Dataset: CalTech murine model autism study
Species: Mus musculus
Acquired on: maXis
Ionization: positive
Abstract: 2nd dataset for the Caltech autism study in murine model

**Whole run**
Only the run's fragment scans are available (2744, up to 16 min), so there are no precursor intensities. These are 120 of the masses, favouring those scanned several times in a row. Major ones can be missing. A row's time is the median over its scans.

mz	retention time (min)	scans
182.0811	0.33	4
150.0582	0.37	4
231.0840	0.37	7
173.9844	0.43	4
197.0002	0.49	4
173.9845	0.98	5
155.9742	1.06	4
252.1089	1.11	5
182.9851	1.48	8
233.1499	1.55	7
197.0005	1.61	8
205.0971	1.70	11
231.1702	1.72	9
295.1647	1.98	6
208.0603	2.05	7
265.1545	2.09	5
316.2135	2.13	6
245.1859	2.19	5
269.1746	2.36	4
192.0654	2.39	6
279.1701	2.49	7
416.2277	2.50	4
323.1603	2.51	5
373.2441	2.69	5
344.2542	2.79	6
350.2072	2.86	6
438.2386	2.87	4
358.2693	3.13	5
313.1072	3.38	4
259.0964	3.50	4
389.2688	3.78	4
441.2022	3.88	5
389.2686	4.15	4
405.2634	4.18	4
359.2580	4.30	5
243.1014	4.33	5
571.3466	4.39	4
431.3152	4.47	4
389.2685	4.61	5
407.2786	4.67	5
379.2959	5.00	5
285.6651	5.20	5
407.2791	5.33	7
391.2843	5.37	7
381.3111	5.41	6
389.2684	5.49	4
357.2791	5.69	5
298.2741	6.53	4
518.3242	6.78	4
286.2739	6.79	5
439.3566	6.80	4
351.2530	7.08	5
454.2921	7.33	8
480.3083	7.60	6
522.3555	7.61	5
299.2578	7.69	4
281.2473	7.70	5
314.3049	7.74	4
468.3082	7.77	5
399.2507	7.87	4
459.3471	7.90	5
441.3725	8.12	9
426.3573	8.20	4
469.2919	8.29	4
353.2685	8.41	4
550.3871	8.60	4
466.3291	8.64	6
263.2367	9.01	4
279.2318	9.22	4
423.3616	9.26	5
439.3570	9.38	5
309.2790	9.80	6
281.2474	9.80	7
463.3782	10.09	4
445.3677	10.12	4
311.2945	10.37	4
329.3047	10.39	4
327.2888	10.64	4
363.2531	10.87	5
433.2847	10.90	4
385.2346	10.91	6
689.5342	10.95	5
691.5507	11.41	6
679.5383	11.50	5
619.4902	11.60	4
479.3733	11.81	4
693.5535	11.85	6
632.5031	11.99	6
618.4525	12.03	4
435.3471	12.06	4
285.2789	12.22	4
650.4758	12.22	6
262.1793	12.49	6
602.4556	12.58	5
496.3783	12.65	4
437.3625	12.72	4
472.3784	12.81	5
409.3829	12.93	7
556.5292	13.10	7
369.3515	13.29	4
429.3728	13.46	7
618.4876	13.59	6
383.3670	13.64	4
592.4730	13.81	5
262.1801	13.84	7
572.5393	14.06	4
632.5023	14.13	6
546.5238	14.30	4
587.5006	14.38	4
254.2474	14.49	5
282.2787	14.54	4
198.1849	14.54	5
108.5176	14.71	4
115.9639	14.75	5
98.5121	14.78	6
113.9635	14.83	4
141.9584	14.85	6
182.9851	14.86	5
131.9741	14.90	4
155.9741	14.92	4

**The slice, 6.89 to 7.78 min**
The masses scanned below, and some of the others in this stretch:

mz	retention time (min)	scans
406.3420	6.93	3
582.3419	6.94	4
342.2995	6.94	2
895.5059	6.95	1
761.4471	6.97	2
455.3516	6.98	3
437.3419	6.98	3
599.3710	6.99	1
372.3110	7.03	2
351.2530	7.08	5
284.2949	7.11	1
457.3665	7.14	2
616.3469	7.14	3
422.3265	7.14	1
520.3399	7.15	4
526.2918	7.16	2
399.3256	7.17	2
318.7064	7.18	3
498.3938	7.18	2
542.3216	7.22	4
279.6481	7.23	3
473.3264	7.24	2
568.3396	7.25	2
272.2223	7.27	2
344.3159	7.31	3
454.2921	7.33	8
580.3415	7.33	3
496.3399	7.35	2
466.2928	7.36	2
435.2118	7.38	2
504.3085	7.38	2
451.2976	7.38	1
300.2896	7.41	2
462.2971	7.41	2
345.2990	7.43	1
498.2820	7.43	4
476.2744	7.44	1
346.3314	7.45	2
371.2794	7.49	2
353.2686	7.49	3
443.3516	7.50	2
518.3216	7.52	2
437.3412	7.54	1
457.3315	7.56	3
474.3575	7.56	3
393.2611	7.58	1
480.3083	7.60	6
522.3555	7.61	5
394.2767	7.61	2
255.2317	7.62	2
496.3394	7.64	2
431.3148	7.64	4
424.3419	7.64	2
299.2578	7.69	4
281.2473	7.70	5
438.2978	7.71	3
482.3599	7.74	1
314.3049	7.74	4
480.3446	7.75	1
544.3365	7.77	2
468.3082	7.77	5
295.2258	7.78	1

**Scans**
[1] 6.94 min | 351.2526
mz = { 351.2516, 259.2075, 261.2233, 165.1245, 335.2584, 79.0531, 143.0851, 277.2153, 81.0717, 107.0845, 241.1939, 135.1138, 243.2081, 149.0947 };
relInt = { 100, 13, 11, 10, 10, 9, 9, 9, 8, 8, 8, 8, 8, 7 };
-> Likely formula C21H34O4 ([M+H]+, ion C21H35O4+).

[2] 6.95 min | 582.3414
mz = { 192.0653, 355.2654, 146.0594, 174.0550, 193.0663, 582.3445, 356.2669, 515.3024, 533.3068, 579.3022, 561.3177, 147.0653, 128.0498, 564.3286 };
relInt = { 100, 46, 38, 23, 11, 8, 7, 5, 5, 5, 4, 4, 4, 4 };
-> Likely formula C34H47NO7 ([M+H]+, ion C34H48NO7+). Likely class: Steroids and steroid derivatives. A better scan would help confirm this.
Candidates for C34H47NO7 [M+H]+, with the chance of each: CC(CCC(=O)O)C1CCC2C3C(O)CC4CC(OC(=O)CC5C(=O)Nc6ccccc65)CCC4(C)C3CC(O)C12C (in silico) (0.15); not listed (0.85)
Peak formulas, by exact mass: 146.0594 C9H8NO+; 174.0550 C10H8NO2+; 192.0653 C10H10NO3+; 582.3445 precursor

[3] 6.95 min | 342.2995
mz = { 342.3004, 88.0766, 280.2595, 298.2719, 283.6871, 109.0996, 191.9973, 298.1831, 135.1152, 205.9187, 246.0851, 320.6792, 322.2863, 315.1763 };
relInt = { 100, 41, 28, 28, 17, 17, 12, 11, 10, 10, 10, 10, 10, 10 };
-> The ion is C20H40NO3+. A better scan would help confirm this.

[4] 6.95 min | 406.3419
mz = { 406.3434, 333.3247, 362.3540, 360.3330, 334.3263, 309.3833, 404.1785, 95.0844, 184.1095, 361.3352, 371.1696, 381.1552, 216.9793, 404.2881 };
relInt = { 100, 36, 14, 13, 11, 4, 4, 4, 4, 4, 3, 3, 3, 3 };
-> The ion is C24H44N3O2+. A better scan would help confirm this.

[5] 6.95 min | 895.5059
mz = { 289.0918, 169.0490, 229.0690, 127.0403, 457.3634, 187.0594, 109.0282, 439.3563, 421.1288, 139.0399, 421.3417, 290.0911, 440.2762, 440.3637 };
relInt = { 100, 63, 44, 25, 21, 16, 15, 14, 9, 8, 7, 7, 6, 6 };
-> Likely formula C47H74O16 ([M+H]+, ion C47H75O16+). Likely class: Prenol lipids.
Peak formulas, by exact mass: 109.0282 C6H5O2+; 169.0490 C8H9O4+; 187.0594 C8H11O5+; 289.0918 C12H17O8+; 421.1288 C24H21O7+; 439.3563 C30H47O2+

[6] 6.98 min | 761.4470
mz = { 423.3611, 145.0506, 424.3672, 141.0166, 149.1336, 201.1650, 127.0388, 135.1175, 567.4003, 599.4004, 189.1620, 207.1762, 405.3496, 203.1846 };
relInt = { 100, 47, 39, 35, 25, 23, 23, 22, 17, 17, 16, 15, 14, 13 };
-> Best ion formula, uncertain: C42H65O12+.

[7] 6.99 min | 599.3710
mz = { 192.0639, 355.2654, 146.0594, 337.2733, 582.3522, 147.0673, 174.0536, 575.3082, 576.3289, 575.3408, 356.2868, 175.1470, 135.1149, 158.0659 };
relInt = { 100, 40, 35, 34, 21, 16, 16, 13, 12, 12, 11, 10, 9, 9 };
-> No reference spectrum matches. No formula scored well.

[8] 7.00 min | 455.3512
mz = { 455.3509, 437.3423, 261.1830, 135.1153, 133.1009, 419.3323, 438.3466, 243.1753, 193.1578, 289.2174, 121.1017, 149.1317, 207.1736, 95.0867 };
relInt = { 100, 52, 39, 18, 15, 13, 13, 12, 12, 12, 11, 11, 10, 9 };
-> Likely formula C30H46O3 ([M+H]+, ion C30H47O3+).

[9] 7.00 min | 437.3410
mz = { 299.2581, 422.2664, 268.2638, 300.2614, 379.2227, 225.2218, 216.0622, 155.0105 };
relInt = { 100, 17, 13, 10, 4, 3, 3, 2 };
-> The ion is C30H45O2+. A better scan would help confirm this. Some main peaks are unassigned, so the spectrum may be mixed.

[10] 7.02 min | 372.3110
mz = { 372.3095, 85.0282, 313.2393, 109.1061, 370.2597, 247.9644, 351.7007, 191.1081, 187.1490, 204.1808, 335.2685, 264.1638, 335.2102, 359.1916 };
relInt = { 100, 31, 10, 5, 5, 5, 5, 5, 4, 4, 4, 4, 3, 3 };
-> Best ion formula, uncertain: C21H42NO4+.

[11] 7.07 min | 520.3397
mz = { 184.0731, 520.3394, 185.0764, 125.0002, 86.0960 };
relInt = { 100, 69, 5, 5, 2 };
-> Likely formula C26H50NO7P ([M+H]+, ion C26H51NO7P+). Likely class: Glycerophospholipids.
Peak formulas, by exact mass: 125.0002 C2H6O4P+; 184.0731 C5H15NO4P+; 520.3394 precursor

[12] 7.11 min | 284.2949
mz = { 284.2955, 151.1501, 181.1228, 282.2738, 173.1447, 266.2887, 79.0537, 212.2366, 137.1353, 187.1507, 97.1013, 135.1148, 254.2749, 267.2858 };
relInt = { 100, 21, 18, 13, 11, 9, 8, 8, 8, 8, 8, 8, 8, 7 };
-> Likely formula C18H37NO ([M+H]+, ion C18H38NO+).

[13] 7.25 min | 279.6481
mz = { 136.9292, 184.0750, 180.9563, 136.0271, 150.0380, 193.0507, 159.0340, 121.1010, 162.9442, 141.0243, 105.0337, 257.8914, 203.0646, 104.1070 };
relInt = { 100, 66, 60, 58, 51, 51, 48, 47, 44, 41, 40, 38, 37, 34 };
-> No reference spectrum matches. No formula scored well.

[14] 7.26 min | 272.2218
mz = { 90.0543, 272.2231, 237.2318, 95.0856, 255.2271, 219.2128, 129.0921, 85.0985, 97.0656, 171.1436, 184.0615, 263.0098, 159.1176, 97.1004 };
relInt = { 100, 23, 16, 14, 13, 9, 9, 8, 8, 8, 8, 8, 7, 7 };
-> Likely formula C15H29NO3 ([M+H]+, ion C15H30NO3+). Likely class: Carboxylic acids and derivatives.
Candidates for C15H29NO3 [M+H]+, with the chance of each: N-Dodecanoyl-N-methylglycine, CCCCCCCCCCCC(=O)N(C)CC(=O)O (0.19); 2-(dodecanoylamino)propanoic acid, CCCCCCCCCCCC(=O)NC(C)C(=O)O (0.09); 3-(dodecanoylamino)propanoic acid, CCCCCCCCCCCC(=O)NCCC(=O)O (0.03); not listed (0.69)
Peak formulas, by exact mass: 90.0543 C3H8NO2+; 95.0856 C7H11+; 97.0656 C6H9O+; 97.1004 C7H13+; 159.1176 C12H15+; 272.2231 precursor

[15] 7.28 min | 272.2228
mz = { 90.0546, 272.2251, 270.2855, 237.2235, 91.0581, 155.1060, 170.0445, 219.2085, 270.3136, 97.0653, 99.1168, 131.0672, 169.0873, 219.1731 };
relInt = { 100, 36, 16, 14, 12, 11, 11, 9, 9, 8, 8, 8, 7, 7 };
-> Likely formula C15H29NO3 ([M+H]+, ion C15H30NO3+). A better scan would help confirm this.
Peak formulas, by exact mass: 90.0546 C3H8NO2+; 97.0653 C6H9O+; 99.1168 C7H15+; 155.1060 C9H15O2+

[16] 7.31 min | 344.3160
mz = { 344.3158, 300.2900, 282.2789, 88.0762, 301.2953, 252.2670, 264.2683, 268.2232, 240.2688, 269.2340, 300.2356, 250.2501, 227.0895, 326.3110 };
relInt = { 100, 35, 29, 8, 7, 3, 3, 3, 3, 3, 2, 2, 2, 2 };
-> Likely formula C20H41NO3 ([M+H]+, ion C20H42NO3+).
Peak formulas, by exact mass: 88.0762 C4H10NO+; 240.2688 C16H34N+; 264.2683 C18H34N+; 282.2789 C18H36NO+ (loss of C2H6O2); 300.2900 C18H38NO2+ (loss of C2H4O); 344.3158 precursor

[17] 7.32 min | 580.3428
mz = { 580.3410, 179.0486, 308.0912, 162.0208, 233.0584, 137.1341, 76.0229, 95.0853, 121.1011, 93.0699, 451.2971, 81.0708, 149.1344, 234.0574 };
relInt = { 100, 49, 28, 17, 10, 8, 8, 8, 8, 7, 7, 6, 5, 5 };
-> [M+H]+ of C30H49N3O6S; a weak lead is CC(C)=CCCC(C)=CCCC(C)=CCCC(C)=CCSCC(NC(=O)CCC(N)C(=O)O)C(=O)NCC(=O)O or something close to it. Likely class: Carboxylic acids and derivatives.
Peak formulas, by exact mass: 93.0699 C7H9+; 95.0853 C7H11+; 121.1011 C9H13+; 233.0584 C8H13N2O4S+; 234.0574 C12H12NO2S+; 451.2971 C25H43N2O3S+; 580.3410 precursor

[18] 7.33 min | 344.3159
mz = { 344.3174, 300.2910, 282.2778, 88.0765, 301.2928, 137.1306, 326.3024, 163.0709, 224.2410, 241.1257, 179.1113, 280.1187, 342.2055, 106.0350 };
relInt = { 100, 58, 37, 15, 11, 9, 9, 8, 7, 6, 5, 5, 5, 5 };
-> The ion is C20H42NO3+. A better scan would help confirm this.

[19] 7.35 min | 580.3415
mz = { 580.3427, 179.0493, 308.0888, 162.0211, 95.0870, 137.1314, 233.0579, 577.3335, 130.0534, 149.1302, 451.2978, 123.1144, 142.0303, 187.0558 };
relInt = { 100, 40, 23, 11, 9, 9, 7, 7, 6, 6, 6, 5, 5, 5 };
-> Best ion formula, uncertain: C30H50N3O6S+. Likely class: Carboxylic acids and derivatives.
Candidates for C30H49N3O6S [M+H]+, with the chance of each: CC(C)=CCCC(C)=CCCC(C)=CCCC(C)=CCNC(CCC(=O)NC(CS)C(=O)NCC(=O)O)C(=O)O (0.38); CC(C)=CCCC(C)=CCCC(C)=CCCC(C)=CCSCC(NC(=O)CCC(N)C(=O)O)C(=O)NCC(=O)O (0.15); not listed (0.47)
Peak formulas, by exact mass: 130.0534 C8H6N2+•; 137.1314 C10H17+; 451.2978 C25H43N2O3S+; 580.3427 precursor

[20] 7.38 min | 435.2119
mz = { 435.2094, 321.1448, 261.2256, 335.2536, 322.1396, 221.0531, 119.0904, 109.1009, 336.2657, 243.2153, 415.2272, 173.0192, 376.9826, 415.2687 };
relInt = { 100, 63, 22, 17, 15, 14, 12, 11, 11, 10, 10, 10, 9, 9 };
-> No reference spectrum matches. No formula scored well. Low-mass fragments fit 109.1009 C8H13+.

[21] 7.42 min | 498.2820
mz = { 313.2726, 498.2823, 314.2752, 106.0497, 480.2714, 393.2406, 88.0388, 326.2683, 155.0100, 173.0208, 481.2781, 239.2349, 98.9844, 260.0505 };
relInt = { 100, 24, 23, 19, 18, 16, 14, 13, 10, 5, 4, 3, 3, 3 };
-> Likely the lipid LPS 16:0 (C22H44NO9P, [M+H]+).
Peak formulas, by exact mass: 88.0388 C3H6NO2+; 106.0497 C3H8NO3+; 155.0100 C3H8O5P+; 173.0208 C3H10O6P+; 313.2726 C19H37O3+; 326.2683 C19H36NO3+; 393.2406 C19H38O6P+; 480.2714 C22H43NO8P+ (loss of H2O); 498.2823 precursor

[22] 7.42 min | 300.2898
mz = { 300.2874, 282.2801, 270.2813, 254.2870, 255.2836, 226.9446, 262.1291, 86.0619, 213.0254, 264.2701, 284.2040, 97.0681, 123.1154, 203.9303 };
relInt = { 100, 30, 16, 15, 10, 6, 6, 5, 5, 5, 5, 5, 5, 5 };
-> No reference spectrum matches. No formula scored well. Neutral losses: H2O to 282.2801.

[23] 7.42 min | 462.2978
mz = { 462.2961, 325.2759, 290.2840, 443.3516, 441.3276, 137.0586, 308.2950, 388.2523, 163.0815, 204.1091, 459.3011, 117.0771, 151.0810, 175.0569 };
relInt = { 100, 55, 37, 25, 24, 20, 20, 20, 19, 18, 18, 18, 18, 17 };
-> A weak lead: FA 20:4 amide of dopamine, C28H41NO3, [M+Na]+.

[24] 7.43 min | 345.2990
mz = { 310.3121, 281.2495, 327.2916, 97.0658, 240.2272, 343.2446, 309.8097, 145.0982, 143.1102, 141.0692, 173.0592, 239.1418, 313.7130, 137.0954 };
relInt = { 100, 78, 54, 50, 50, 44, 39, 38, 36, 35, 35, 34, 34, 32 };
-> Best ion formula, uncertain: C20H41O4+. A better scan would help confirm this. Some main peaks are unassigned, so the spectrum may be mixed.

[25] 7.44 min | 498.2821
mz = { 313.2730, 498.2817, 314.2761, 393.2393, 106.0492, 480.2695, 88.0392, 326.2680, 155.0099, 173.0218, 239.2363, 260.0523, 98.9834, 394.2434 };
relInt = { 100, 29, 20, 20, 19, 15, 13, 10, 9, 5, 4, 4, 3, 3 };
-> Likely the lipid LPS 16:0 (C22H44NO9P, [M+H]+).
Peak formulas, by exact mass: 88.0392 C3H6NO2+; 106.0492 C3H8NO3+; 155.0099 C3H8O5P+; 173.0218 C3H10O6P+; 239.2363 C16H31O+; 313.2730 C19H37O3+; 326.2680 C19H36NO3+; 393.2393 C19H38O6P+; 498.2817 precursor

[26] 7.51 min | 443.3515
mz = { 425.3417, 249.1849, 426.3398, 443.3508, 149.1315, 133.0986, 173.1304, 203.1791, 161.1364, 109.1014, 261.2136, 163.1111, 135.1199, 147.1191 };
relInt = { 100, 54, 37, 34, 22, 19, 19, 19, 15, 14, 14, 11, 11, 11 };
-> The ion is C29H47O3+.
Peak formulas, by exact mass: 109.1014 C8H13+; 149.1315 C11H17+; 163.1111 C11H15O+; 203.1791 C15H23+; 249.1849 C16H25O2+; 425.3417 C29H45O2+ (loss of H2O); 443.3508 precursor

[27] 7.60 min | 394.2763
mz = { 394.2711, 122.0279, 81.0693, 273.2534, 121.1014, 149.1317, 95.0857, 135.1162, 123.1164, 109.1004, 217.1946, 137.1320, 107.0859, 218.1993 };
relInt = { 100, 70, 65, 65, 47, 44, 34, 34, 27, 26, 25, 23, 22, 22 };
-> Likely formula C23H39NO2S ([M+H]+, ion C23H40NO2S+). Likely class: Prenol lipids.
Candidates for C23H39NO2S [M+H]+, with the chance of each: S-geranylgeranyl-cysteine, CC(C)=CCCC(C)=CCCC(C)=CCCC(C)=CCSCC(N)C(=O)O (0.29); CC(C)=CCCC(C)=CCC(C=C(C)CCC=C(C)C)SCC(N)C(=O)O (0.06); CC(C)=CCCC(C)=CCCC(C)=CCCC(C)=CCNC(CS)C(=O)O (0.06); not listed (0.59)
Peak formulas, by exact mass: 81.0693 C6H9+; 95.0857 C7H11+; 107.0859 C8H11+; 109.1004 C8H13+; 121.1014 C9H13+; 122.0279 C3H8NO2S+; 123.1164 C9H15+; 135.1162 C10H15+; 137.1320 C10H17+; 149.1317 C11H17+; 217.1946 C16H25+

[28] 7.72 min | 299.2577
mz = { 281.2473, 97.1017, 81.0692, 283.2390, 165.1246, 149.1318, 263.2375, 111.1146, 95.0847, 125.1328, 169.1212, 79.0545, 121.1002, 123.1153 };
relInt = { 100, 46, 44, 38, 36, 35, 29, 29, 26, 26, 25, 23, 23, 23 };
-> The ion is C18H35O3+.
Peak formulas, by exact mass: 79.0545 C6H7+; 81.0692 C6H9+; 95.0847 C7H11+; 97.1017 C7H13+; 121.1002 C9H13+; 125.1328 C9H17+; 149.1318 C11H17+; 169.1212 C10H17O2+; 263.2375 C18H31O+ (loss of 2 H2O); 281.2473 C18H33O2+ (loss of H2O)

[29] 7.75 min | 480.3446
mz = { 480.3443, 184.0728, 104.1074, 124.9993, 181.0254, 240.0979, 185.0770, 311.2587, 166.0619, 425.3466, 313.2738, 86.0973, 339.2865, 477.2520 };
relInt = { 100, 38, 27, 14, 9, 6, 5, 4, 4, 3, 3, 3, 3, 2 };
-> Likely formula C24H50NO6P ([M+H]+, ion C24H51NO6P+). Likely class: Glycerophospholipids.
Peak formulas, by exact mass: 86.0973 C5H12N+; 104.1074 C5H14NO+; 124.9993 C2H6O4P+; 166.0619 C5H13NO3P+; 181.0254 C5H10O5P+; 184.0728 C5H15NO4P+; 311.2587 C19H35O3+; 313.2738 C19H37O3+; 480.3443 precursor

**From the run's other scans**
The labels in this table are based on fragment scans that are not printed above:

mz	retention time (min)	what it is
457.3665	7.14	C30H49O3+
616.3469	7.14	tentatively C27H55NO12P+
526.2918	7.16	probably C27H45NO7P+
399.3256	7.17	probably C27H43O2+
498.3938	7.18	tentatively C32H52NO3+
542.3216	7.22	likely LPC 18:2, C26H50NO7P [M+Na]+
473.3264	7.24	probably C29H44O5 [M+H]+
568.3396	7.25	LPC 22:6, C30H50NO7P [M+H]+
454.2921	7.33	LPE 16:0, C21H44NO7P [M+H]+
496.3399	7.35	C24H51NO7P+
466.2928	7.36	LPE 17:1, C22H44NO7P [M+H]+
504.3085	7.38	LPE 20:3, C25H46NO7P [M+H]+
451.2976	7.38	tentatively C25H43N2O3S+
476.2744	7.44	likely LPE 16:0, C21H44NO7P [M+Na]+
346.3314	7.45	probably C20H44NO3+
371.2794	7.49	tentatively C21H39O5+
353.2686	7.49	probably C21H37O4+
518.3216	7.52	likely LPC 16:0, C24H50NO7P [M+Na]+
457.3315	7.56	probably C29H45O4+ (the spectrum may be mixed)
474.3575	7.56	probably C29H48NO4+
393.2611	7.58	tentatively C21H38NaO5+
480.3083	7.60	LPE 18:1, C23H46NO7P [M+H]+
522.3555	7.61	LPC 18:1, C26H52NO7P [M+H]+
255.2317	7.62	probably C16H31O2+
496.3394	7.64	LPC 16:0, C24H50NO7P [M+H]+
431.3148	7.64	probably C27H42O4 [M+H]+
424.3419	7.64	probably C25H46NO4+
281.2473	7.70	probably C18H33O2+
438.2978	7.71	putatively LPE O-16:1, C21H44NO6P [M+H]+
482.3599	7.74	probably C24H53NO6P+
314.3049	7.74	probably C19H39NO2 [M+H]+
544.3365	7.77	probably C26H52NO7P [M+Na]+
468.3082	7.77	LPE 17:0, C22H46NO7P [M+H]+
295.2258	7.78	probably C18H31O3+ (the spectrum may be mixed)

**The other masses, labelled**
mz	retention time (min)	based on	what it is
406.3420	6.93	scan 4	probably C24H44N3O2+
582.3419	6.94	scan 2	probably C34H47NO7 [M+H]+
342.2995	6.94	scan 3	probably C20H40NO3+
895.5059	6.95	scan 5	probably C47H74O16 [M+H]+
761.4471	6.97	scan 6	tentatively C42H65O12+
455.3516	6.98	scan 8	probably C30H46O3 [M+H]+
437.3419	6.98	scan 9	probably C30H45O2+ (the spectrum may be mixed)
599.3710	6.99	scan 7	unassigned
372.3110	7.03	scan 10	tentatively C21H42NO4+
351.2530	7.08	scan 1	probably C21H34O4 [M+H]+
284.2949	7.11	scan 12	probably C18H37NO [M+H]+
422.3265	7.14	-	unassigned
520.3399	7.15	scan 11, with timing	probably [M+H]+ of the molecule that gives 542.3216 (likely LPC 18:2)
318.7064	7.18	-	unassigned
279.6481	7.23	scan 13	unassigned
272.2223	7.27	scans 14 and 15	probably C15H29NO3 [M+H]+
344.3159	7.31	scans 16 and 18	probably C20H41NO3 [M+H]+
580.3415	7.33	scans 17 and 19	tentatively CC(C)=CCCC(C)=CCCC(C)=CCCC(C)=CCSCC(NC(=O)CCC(N)C(=O)O)C(=O)NCC(=O)O or an isomer, C30H49N3O6S [M+H]+
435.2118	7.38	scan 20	unassigned
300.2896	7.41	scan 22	unassigned
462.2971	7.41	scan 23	tentatively FA 20:4 amide of dopamine, C28H41NO3 [M+Na]+
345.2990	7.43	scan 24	tentatively C20H41O4+ (the spectrum may be mixed)
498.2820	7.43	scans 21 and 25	likely LPS 16:0, C22H44NO9P [M+H]+
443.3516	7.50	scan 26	C29H47O3+
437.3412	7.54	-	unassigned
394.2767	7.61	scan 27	probably C23H39NO2S [M+H]+
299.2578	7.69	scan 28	C18H35O3+
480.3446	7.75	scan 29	probably C24H50NO6P [M+H]+

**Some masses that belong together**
- At 7.22 min, 2 masses probably come from one molecule, likely LPC 18:2 (C26H50NO7P): 542.3216 [M+Na]+ and 520.3399 [M+H]+.